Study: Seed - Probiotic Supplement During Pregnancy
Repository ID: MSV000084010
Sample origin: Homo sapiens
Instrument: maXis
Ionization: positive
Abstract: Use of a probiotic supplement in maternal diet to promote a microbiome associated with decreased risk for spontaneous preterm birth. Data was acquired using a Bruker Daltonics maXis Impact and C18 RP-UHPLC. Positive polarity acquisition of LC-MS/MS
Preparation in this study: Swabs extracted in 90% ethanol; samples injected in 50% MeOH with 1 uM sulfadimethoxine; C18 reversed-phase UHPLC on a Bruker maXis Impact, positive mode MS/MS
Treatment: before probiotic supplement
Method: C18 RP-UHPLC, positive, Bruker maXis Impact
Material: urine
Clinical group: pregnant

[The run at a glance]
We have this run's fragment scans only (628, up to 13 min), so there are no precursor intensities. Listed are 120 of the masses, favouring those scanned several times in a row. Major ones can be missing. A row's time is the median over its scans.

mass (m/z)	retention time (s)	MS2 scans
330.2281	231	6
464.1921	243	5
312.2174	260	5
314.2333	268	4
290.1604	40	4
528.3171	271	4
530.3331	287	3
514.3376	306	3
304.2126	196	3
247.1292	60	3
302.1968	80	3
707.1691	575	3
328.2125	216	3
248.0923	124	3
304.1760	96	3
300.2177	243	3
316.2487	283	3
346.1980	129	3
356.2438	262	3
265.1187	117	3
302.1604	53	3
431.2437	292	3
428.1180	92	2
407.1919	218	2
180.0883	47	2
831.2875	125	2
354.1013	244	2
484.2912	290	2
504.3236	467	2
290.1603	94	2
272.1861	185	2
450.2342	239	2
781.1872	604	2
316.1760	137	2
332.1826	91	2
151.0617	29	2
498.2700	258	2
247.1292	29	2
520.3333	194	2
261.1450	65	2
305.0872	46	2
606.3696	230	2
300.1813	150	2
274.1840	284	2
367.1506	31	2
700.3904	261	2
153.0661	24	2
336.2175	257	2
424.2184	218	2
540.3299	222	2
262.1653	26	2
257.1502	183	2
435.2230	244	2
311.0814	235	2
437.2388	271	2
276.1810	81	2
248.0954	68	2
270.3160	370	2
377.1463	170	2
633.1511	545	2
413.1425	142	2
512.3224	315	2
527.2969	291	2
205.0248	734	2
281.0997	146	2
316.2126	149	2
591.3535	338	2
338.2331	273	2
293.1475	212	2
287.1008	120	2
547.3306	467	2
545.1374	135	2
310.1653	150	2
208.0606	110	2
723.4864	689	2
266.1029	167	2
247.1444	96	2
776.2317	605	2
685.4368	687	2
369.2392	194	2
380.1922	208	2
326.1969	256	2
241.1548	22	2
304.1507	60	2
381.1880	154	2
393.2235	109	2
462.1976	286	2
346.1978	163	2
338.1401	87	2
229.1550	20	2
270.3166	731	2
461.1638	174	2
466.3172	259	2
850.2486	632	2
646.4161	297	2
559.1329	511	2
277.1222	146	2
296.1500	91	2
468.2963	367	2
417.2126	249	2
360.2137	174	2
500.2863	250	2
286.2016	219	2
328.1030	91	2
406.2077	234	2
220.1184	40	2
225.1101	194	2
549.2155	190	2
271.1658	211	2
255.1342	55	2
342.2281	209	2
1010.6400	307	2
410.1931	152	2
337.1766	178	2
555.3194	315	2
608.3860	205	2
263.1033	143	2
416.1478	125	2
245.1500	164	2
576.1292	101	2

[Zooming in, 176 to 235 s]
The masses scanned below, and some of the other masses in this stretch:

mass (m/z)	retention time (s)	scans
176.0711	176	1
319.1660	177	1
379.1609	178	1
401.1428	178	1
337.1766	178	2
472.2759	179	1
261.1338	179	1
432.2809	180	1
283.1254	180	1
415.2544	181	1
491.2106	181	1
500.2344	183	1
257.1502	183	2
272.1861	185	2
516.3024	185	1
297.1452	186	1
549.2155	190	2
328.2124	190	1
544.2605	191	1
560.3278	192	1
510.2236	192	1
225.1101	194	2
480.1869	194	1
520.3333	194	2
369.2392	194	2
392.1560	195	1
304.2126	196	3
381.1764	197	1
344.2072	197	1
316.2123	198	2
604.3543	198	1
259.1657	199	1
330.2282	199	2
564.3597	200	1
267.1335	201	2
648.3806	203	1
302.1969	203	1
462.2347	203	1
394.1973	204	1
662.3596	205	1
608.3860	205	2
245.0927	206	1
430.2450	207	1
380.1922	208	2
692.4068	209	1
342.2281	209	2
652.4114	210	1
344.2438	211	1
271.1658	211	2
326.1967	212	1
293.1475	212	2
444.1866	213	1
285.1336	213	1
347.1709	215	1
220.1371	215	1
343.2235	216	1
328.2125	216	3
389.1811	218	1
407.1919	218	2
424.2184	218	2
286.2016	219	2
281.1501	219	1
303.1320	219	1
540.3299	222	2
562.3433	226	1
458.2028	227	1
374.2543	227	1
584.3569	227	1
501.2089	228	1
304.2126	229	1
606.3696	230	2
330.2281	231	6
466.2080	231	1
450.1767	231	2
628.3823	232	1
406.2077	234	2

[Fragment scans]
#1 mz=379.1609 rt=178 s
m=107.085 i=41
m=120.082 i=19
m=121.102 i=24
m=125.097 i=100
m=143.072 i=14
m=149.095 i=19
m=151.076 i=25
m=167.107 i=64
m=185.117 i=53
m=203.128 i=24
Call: Mass differences fit C6H8O6 to 203.128. Fragments with one fitting formula: 167.107 C10H15O2+, 125.097 C8H13O+, 121.102 C9H13+, 107.085 C8H11+. No formula scored well. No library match.

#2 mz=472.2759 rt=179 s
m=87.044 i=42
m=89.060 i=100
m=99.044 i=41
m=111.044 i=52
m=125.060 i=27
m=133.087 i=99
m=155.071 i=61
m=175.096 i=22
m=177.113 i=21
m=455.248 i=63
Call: Likely formula C20H38O11 ([M+NH4]+, ion C20H42NO11+).
Annotated peaks: 87.044: C4H7O2+; 89.060: C4H9O2+; 99.044: C5H7O2+; 111.044: C6H7O2+; 125.060: C7H9O2+; 133.087: C6H13O3+; 155.071: C8H11O3+; 175.096: C8H15O4+; 177.113: C8H17O4+
Ranked candidates for C20H38O11 [M+NH4]+: OCCOCCOCCOCCOC1COC2C(OCCOCCOCCO)COC12 (in silico), p=0.12; OCCOCCOCCOCCOC=COC=COCCOCCOCCOCCO (in silico), p=0.03; none of these, p=0.85

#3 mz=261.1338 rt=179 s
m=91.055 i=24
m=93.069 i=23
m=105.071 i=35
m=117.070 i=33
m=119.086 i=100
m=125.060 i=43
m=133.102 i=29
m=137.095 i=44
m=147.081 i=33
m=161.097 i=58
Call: Likely formula C12H20O6 ([M+H]+, ion C12H21O6+).
Annotated peaks: 91.055: C7H7+; 117.070: C9H9+; 119.086: C9H11+; 125.060: C7H9O2+; 133.102: C10H13+; 147.081: C10H11O+; 161.097: C11H13O+

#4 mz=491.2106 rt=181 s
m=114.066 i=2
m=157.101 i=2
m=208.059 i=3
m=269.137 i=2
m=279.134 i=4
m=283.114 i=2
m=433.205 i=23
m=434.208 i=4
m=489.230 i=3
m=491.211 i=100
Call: Fragments with one fitting formula: 157.101 C12H13+, 114.066 C4H8N3O+. No formula scored well. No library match.

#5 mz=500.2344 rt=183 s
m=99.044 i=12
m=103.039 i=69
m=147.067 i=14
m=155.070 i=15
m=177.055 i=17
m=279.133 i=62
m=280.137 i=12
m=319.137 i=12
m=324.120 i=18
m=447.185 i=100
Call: Fragments with one fitting formula: 147.067 C7H7N4+, 103.039 C4H7O3+, 99.044 C5H7O2+. No formula scored well. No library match.

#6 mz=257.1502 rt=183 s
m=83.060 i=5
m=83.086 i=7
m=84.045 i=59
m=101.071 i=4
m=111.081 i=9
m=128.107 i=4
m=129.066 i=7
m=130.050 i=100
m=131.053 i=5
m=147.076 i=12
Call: Likely formula C12H20N2O4 ([M+H]+, ion C12H21N2O4+). Likely class: Carboxylic acids and derivatives.
Annotated peaks: 83.060: C4H7N2+; 83.086: C6H11+; 84.045: C4H6NO+; 101.071: C4H9N2O+; 111.081: C7H11O+; 128.107: C7H14NO+; 129.066: C5H9N2O2+; 130.050: C5H8NO3+; 147.076: C5H11N2O3+
Ranked candidates for C12H20N2O4 [M+H]+: N(2)-[(2E)-3-methylhex-2-enoyl]-glutamine, CCCC(C)=CC(=O)NC(CCC(N)=O)C(=O)O, p=0.17; 5-amino-2-(hept-2-enoylamino)-5-oxopentanoic acid, CCCCC=CC(=O)NC(CCC(N)=O)C(=O)O (in silico), p=0.06; none of these, p=0.77

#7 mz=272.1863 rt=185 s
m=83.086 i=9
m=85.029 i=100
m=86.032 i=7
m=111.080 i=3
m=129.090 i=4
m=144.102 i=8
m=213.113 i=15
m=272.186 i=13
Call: Lipid: CAR 7:1 (C14H25NO4, [M+H]+). Double-bond position and branching are not determined.
Annotated peaks: 83.086: C6H11+; 85.029: C4H5O2+; 144.102: C7H14NO2+; 213.113: C11H17O4+ loss of C3H9N; 272.186: precursor

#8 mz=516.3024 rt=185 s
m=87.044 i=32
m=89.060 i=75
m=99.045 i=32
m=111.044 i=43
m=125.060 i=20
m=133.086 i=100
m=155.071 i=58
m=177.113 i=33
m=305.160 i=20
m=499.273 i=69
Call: Likely formula C22H42O12 ([M+NH4]+, ion C22H46NO12+).
Annotated peaks: 87.044: C4H7O2+; 89.060: C4H9O2+; 99.045: C5H7O2+; 111.044: C6H7O2+; 125.060: C7H9O2+; 133.086: C6H13O3+; 155.071: C8H11O3+; 177.113: C8H17O4+
Ranked candidates for C22H42O12 [M+NH4]+: OCCOCCOCCOCCOC1COC2C(OCCOCCOCCOCCO)COC12, p=0.35; O=C(CCCCC(=O)OCCOCCOCCOCCO)OCCOCCOCCOCCO, p=0.16; none of these, p=0.49

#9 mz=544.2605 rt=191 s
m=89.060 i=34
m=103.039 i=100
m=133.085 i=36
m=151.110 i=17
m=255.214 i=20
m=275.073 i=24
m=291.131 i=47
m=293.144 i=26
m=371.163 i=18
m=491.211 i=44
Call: Fragments with one fitting formula: 103.039 C4H7O3+, 89.060 C4H9O2+. No formula scored well. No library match.

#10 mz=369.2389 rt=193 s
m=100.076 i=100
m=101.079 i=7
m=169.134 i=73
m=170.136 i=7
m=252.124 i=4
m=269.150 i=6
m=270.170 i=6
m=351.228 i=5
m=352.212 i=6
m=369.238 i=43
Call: Ion formula probably C19H33N2O5+.
Annotated peaks: 100.076: C5H10NO+; 169.134: C9H17N2O+; 269.150: C13H21N2O4+; 270.170: C14H24NO4+ loss of C5H9NO; 351.228: C19H31N2O4+ loss of H2O; 352.212: C19H30NO5+ loss of NH3; 369.238: precursor

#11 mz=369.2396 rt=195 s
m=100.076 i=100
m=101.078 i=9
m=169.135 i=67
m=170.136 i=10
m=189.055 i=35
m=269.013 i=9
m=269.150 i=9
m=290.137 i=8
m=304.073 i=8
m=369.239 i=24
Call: Ion formula probably C19H33N2O5+.
Annotated peaks: 100.076: C5H10NO+; 169.135: C9H17N2O+; 189.055: C11H9O3+; 269.150: C13H21N2O4+; 369.239: precursor

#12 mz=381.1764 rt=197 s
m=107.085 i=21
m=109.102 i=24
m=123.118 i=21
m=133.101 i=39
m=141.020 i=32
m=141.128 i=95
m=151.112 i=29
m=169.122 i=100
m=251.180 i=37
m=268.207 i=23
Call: Likely formula C16H28O10 ([M+H]+, ion C16H29O10+).
Annotated peaks: 107.085: C8H11+; 109.102: C8H13+; 123.118: C9H15+; 133.101: C10H13+; 141.128: C9H17O+; 151.112: C10H15O+; 169.122: C10H17O2+

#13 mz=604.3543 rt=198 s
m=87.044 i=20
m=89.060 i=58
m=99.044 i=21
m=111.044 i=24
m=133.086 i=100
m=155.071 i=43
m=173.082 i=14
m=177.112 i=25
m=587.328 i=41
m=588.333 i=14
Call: Likely formula C26H50O14 ([M+NH4]+, ion C26H54NO14+).
Annotated peaks: 87.044: C4H7O2+; 89.060: C4H9O2+; 99.044: C5H7O2+; 111.044: C6H7O2+; 133.086: C6H13O3+; 155.071: C8H11O3+; 173.082: C8H13O4+; 177.112: C8H17O4+; 587.328: C26H51O14+ loss of NH3

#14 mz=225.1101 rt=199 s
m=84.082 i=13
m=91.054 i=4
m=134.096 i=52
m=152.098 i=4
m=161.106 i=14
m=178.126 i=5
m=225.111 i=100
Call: Fragments with one fitting formula: 134.096 C9H12N+. No formula scored well. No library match.

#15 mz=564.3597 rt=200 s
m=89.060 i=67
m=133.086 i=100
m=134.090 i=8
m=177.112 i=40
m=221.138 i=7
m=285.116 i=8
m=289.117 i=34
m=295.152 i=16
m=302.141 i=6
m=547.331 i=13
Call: The ion is C24H54NO13+. Likely class: Organooxygen compounds.
Annotated peaks: 89.060: C4H9O2+; 133.086: C6H13O3+; 177.112: C8H17O4+; 221.138: C10H21O5+; 289.117: C12H19NO7+•

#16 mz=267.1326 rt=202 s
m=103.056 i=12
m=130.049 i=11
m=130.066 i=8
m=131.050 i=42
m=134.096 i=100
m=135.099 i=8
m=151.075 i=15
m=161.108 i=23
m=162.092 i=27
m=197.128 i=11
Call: Fragments with one fitting formula: 161.108 C10H13N2+, 134.096 C9H12N+. No formula scored well. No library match.

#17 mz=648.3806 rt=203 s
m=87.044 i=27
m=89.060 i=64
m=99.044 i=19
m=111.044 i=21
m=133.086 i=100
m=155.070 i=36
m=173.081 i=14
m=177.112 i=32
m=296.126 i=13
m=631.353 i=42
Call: Likely formula C28H54O15 ([M+NH4]+, ion C28H58NO15+).
Annotated peaks: 87.044: C4H7O2+; 89.060: C4H9O2+; 99.044: C5H7O2+; 111.044: C6H7O2+; 133.086: C6H13O3+; 155.070: C8H11O3+; 173.081: C8H13O4+; 177.112: C8H17O4+; 296.126: C15H20O6+•; 631.353: C28H55O15+ loss of NH3
Ranked candidates for C28H54O15 [M+NH4]+: OCCOCCOCCOCCOCCOCCOC1COC2C(OCCOCCOCCOCCOCCO)COC12 (in silico), p=0.14; none of these, p=0.86

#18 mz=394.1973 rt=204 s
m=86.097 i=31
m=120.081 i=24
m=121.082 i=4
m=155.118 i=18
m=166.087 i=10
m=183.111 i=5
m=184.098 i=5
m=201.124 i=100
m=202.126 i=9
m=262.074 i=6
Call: Tentatively Asp-Leu-Phe, CC(C)CC(NC(=O)C(N)CC(=O)O)C(=O)NC(Cc1ccccc1)C(=O)O or a related isomer (C19H27N3O6, [M+H]+).
Annotated peaks: 86.097: C5H12N+; 120.081: C8H10N+; 155.118: C8H15N2O+; 166.087: C9H12NO2+; 201.124: C9H17N2O3+

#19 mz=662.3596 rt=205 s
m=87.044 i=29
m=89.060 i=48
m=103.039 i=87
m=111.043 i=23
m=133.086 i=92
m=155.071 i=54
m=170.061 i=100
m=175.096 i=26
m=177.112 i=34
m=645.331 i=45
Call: The ion is C28H56NO16+.
Annotated peaks: 87.044: C4H7O2+; 89.060: C4H9O2+; 103.039: C4H7O3+; 111.043: C6H7O2+; 133.086: C6H13O3+; 155.071: C8H11O3+; 170.061: C11H8NO+; 175.096: C8H15O4+; 177.112: C8H17O4+

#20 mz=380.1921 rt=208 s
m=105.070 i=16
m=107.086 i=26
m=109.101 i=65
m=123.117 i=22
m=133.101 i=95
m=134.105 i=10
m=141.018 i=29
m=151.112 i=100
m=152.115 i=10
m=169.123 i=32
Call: Likely formula C16H26O9 ([M+NH4]+, ion C16H30NO9+).
Annotated peaks: 105.070: C8H9+; 107.086: C8H11+; 109.101: C8H13+; 123.117: C9H15+; 133.101: C10H13+; 141.018: C6H5O4+; 151.112: C10H15O+; 169.123: C10H17O2+

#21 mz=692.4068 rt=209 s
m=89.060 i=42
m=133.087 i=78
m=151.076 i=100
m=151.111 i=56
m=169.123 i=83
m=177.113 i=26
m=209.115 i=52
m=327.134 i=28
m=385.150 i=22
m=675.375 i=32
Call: Fragments with one fitting formula: 169.123 C10H17O2+, 151.076 C9H11O2+, 89.060 C4H9O2+. No formula scored well. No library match.

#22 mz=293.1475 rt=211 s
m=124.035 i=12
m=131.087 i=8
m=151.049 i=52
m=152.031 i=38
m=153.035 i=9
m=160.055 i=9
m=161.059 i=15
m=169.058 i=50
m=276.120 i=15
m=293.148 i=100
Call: A weak lead: FA 8:1 amide of glutamine, C13H22N2O4, [M+Na]+.
Annotated peaks: 151.049: C5H8N2NaO2+; 152.031: C5H7NNaO3+; 161.059: C10H9O2+; 169.058: C5H10N2NaO3+; 293.148: precursor

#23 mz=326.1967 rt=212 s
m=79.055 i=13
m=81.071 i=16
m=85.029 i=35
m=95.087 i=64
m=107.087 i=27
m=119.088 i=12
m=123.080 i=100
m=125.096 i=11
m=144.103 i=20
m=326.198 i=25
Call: The ion is C17H28NO5+. Another ion of the same compound would help confirm this.
Annotated peaks: 79.055: C6H7+; 81.071: C6H9+; 85.029: C4H5O2+; 107.087: C8H11+; 123.080: C8H11O+; 125.096: C8H13O+; 326.198: precursor

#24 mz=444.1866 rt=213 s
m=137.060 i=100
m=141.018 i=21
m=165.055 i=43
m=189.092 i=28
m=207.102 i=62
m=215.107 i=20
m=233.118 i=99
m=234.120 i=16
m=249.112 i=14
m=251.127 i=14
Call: Likely formula C20H26O10 ([M+NH4]+, ion C20H30NO10+). Likely class: Organooxygen compounds.
Annotated peaks: 137.060: C8H9O2+; 141.018: C6H5O4+; 165.055: C9H9O3+; 189.092: C12H13O2+; 207.102: C12H15O3+; 215.107: C14H15O2+; 233.118: C14H17O3+; 249.112: C14H17O4+; 251.127: C14H19O4+
Ranked candidates for C20H26O10 [M+NH4]+: delta-CEHC glucuronide, Cc1cc(OC2OC(C(=O)O)C(O)C(O)C2O)cc2c1OC(C)(CCC(=O)O)CC2, p=0.13; none of these, p=0.87

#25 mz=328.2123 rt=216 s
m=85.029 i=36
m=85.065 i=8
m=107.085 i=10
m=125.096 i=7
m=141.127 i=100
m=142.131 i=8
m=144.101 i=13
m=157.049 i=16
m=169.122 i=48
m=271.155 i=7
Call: The ion is C17H30NO5+.
Annotated peaks: 85.029: C4H5O2+; 85.065: C5H9O+; 107.085: C8H11+; 125.096: C8H13O+; 141.127: C9H17O+; 144.101: C7H14NO2+; 157.049: C7H9O4+; 169.122: C10H17O2+; 271.155: C14H23O5+ loss of C3H7N

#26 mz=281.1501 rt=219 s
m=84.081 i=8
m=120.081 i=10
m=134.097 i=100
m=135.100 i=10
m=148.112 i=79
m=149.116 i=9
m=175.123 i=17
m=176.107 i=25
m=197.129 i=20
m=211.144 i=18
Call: The ion is C14H21N2O4+. Likely class: Carboxylic acids and derivatives.
Annotated peaks: 84.081: C5H10N+; 120.081: C8H10N+; 134.097: C9H12N+; 148.112: C10H14N+; 175.123: C11H15N2+; 176.107: C11H14NO+; 197.129: C10H17N2O2+ loss of C4H4O2; 211.144: C11H19N2O2+ loss of C3H2O2
Ranked candidates for C14H20N2O4 [M+H]+: CC(=O)NC(CCCCn1c(C)ccc1C=O)C(=O)O (in silico), p=0.14; CC(=O)NC1C=CC(CCC(NC(C)=O)C(=O)O)C=C1, p=0.09; CC(=O)NC(CCCCn1cccc1C(C)=O)C(=O)O (in silico), p=0.04; none of these, p=0.73

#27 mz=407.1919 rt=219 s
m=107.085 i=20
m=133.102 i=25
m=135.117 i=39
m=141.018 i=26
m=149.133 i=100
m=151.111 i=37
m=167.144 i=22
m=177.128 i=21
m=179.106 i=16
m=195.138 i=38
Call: Fragments with one fitting formula: 149.133 C11H17+, 135.117 C10H15+, 133.102 C10H13+. No formula scored well. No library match.

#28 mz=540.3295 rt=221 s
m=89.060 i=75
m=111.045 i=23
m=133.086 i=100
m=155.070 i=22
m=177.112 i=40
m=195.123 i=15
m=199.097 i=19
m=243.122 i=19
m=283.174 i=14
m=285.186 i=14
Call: Fragments with one fitting formula: 155.070 C8H11O3+, 133.086 C6H13O3+, 111.045 C6H7O2+, 89.060 C4H9O2+. No formula scored well. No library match.

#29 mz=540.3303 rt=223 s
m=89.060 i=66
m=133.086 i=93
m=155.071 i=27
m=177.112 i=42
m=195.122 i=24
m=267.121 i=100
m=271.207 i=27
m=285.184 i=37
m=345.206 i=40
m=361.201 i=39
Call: Fragments with one fitting formula: 133.086 C6H13O3+, 89.060 C4H9O2+. No formula scored well. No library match.

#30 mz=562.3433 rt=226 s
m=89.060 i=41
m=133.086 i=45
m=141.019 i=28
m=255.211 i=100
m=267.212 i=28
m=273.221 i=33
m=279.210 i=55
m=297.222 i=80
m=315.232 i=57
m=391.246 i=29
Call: Fragments with one fitting formula: 133.086 C6H13O3+, 89.060 C4H9O2+. No formula scored well. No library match.

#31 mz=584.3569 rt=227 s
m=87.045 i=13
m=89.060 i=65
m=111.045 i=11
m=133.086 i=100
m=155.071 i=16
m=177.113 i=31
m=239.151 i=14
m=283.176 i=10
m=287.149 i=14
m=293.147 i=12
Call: Fragments with one fitting formula: 155.071 C8H11O3+, 133.086 C6H13O3+, 89.060 C4H9O2+. No formula scored well. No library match.

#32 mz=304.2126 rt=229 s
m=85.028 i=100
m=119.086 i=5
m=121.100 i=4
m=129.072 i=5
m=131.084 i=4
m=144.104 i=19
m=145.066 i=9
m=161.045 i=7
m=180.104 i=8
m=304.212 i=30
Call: Ion formula probably C15H30NO5+. Another ion of the same compound would help confirm this.
Annotated peaks: 85.028: C4H5O2+; 119.086: C9H11+; 161.045: C6H9O5+; 304.212: precursor

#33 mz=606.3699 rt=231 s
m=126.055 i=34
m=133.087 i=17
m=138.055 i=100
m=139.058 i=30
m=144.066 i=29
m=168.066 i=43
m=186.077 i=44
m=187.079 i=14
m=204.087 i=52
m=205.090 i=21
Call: Ion formula probably C26H56NO14+. The call may need more than this one scan.
Annotated peaks: 133.087: C6H13O3+; 168.066: C8H10NO3+; 186.077: C8H12NO4+; 204.087: C8H14NO5+

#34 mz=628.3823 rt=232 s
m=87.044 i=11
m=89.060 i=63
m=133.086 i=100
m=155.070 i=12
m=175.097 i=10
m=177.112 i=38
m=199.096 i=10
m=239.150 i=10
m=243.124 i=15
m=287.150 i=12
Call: Fragments with one fitting formula: 155.070 C8H11O3+, 133.086 C6H13O3+, 89.060 C4H9O2+, 87.044 C4H7O2+. No formula scored well. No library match.

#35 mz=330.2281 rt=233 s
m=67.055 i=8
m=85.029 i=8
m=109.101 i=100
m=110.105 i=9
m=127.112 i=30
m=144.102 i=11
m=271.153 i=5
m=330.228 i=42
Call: Likely formula C17H31NO5 ([M+H]+, ion C17H32NO5+).
Annotated peaks: 67.055: C5H7+; 85.029: C4H5O2+; 109.101: C8H13+; 127.112: C8H15O+; 144.102: C7H14NO2+; 330.228: precursor

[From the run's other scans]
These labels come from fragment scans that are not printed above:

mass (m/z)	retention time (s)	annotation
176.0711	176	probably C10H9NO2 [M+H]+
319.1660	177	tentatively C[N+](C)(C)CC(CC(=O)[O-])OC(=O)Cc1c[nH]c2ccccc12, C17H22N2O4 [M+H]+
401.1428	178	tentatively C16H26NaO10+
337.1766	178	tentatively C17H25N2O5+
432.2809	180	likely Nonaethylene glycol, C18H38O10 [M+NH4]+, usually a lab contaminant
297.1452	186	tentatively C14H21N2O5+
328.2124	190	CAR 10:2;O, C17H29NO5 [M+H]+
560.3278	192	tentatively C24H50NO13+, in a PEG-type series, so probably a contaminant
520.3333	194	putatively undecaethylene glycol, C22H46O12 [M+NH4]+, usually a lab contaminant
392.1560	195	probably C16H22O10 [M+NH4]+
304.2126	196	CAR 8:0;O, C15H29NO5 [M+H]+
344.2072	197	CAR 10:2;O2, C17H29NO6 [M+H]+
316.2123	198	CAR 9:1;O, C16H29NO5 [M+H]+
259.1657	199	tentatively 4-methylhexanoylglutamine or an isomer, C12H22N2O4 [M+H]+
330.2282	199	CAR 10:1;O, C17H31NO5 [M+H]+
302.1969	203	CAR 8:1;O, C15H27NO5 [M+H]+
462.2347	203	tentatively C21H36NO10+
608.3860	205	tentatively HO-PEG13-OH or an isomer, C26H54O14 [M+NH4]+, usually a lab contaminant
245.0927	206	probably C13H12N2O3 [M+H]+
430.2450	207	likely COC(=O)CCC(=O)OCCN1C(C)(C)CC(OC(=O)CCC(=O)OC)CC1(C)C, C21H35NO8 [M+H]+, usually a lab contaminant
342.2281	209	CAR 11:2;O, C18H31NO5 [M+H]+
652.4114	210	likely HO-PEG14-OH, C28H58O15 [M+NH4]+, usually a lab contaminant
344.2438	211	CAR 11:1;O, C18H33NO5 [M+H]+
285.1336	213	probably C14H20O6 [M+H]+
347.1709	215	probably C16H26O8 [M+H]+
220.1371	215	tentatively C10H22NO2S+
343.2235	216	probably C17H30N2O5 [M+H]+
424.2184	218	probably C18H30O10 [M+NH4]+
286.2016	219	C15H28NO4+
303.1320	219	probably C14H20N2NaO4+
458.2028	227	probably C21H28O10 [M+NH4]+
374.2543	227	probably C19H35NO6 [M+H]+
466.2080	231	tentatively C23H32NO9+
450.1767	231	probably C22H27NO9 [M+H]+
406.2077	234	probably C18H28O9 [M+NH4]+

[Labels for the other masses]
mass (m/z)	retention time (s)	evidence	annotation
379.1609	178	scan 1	no label
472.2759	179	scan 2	probably C20H38O11 [M+NH4]+, in a PEG-type series, so probably a contaminant
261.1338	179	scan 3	probably C12H20O6 [M+H]+
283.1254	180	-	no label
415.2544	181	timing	probably [M+H]+ of the molecule that gives 432.2809 (likely Nonaethylene glycol), usually a lab contaminant
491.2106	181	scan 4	no label
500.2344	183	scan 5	no label
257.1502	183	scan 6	probably C12H20N2O4 [M+H]+
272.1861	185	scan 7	CAR 7:1, C14H25NO4 [M+H]+
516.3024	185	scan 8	probably C22H42O12 [M+NH4]+, in a PEG-type series, so probably a contaminant
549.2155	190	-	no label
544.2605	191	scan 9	no label
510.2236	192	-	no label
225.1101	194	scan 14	no label
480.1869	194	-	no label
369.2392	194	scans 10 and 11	tentatively C19H33N2O5+
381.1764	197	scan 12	probably C16H28O10 [M+H]+
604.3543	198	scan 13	probably C26H50O14 [M+NH4]+, in a PEG-type series, so probably a contaminant
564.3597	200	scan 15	C24H54NO13+
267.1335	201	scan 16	no label
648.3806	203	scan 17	probably C28H54O15 [M+NH4]+, in a PEG-type series, so probably a contaminant
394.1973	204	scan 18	tentatively Asp-Leu-Phe or an isomer, C19H27N3O6 [M+H]+
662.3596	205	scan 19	C28H56NO16+
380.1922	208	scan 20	probably C16H26O9 [M+NH4]+
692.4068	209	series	likely an ethoxylated polymer, in a series 44.026 Da apart in neutral mass
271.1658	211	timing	probably [M+H]+ of the molecule that gives 293.1475 (tentatively FA 8:1 amide of glutamine)
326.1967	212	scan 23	probably C17H28NO5+
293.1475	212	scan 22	tentatively FA 8:1 amide of glutamine, C13H22N2O4 [M+Na]+
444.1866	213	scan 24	probably C20H26O10 [M+NH4]+
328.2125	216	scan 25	C17H30NO5+
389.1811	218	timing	probably [M+H-H2O]+ of the molecule that gives 424.2184 (C18H30O10)
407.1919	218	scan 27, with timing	probably [M+H]+ of the molecule that gives 424.2184 (C18H30O10)
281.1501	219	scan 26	C14H21N2O4+
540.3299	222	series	likely an ethoxylated polymer, in a series 44.026 Da apart in neutral mass
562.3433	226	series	likely an ethoxylated polymer, in a series 44.026 Da apart in neutral mass
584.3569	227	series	likely an ethoxylated polymer, in a series 44.026 Da apart in neutral mass
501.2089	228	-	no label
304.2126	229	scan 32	tentatively C15H30NO5+
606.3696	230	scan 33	tentatively C26H56NO14+, in a PEG-type series, so probably a contaminant
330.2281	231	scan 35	probably C17H31NO5 [M+H]+
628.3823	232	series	likely an ethoxylated polymer, in a series 44.026 Da apart in neutral mass

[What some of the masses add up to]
- At 180 s, 2 masses probably come from one molecule, likely Nonaethylene glycol (C18H38O10), usually a lab contaminant: 432.2809 [M+NH4]+ and 415.2544 [M+H]+.
- At 212 s, 2 masses probably come from one molecule, tentatively FA 8:1 amide of glutamine (C13H22N2O4): 293.1475 [M+Na]+ and 271.1658 [M+H]+.
- At 218 s, 3 masses probably come from one molecule, C18H30O10: 424.2184 [M+NH4]+, 407.1919 [M+H]+ and 389.1811 [M+H-H2O]+.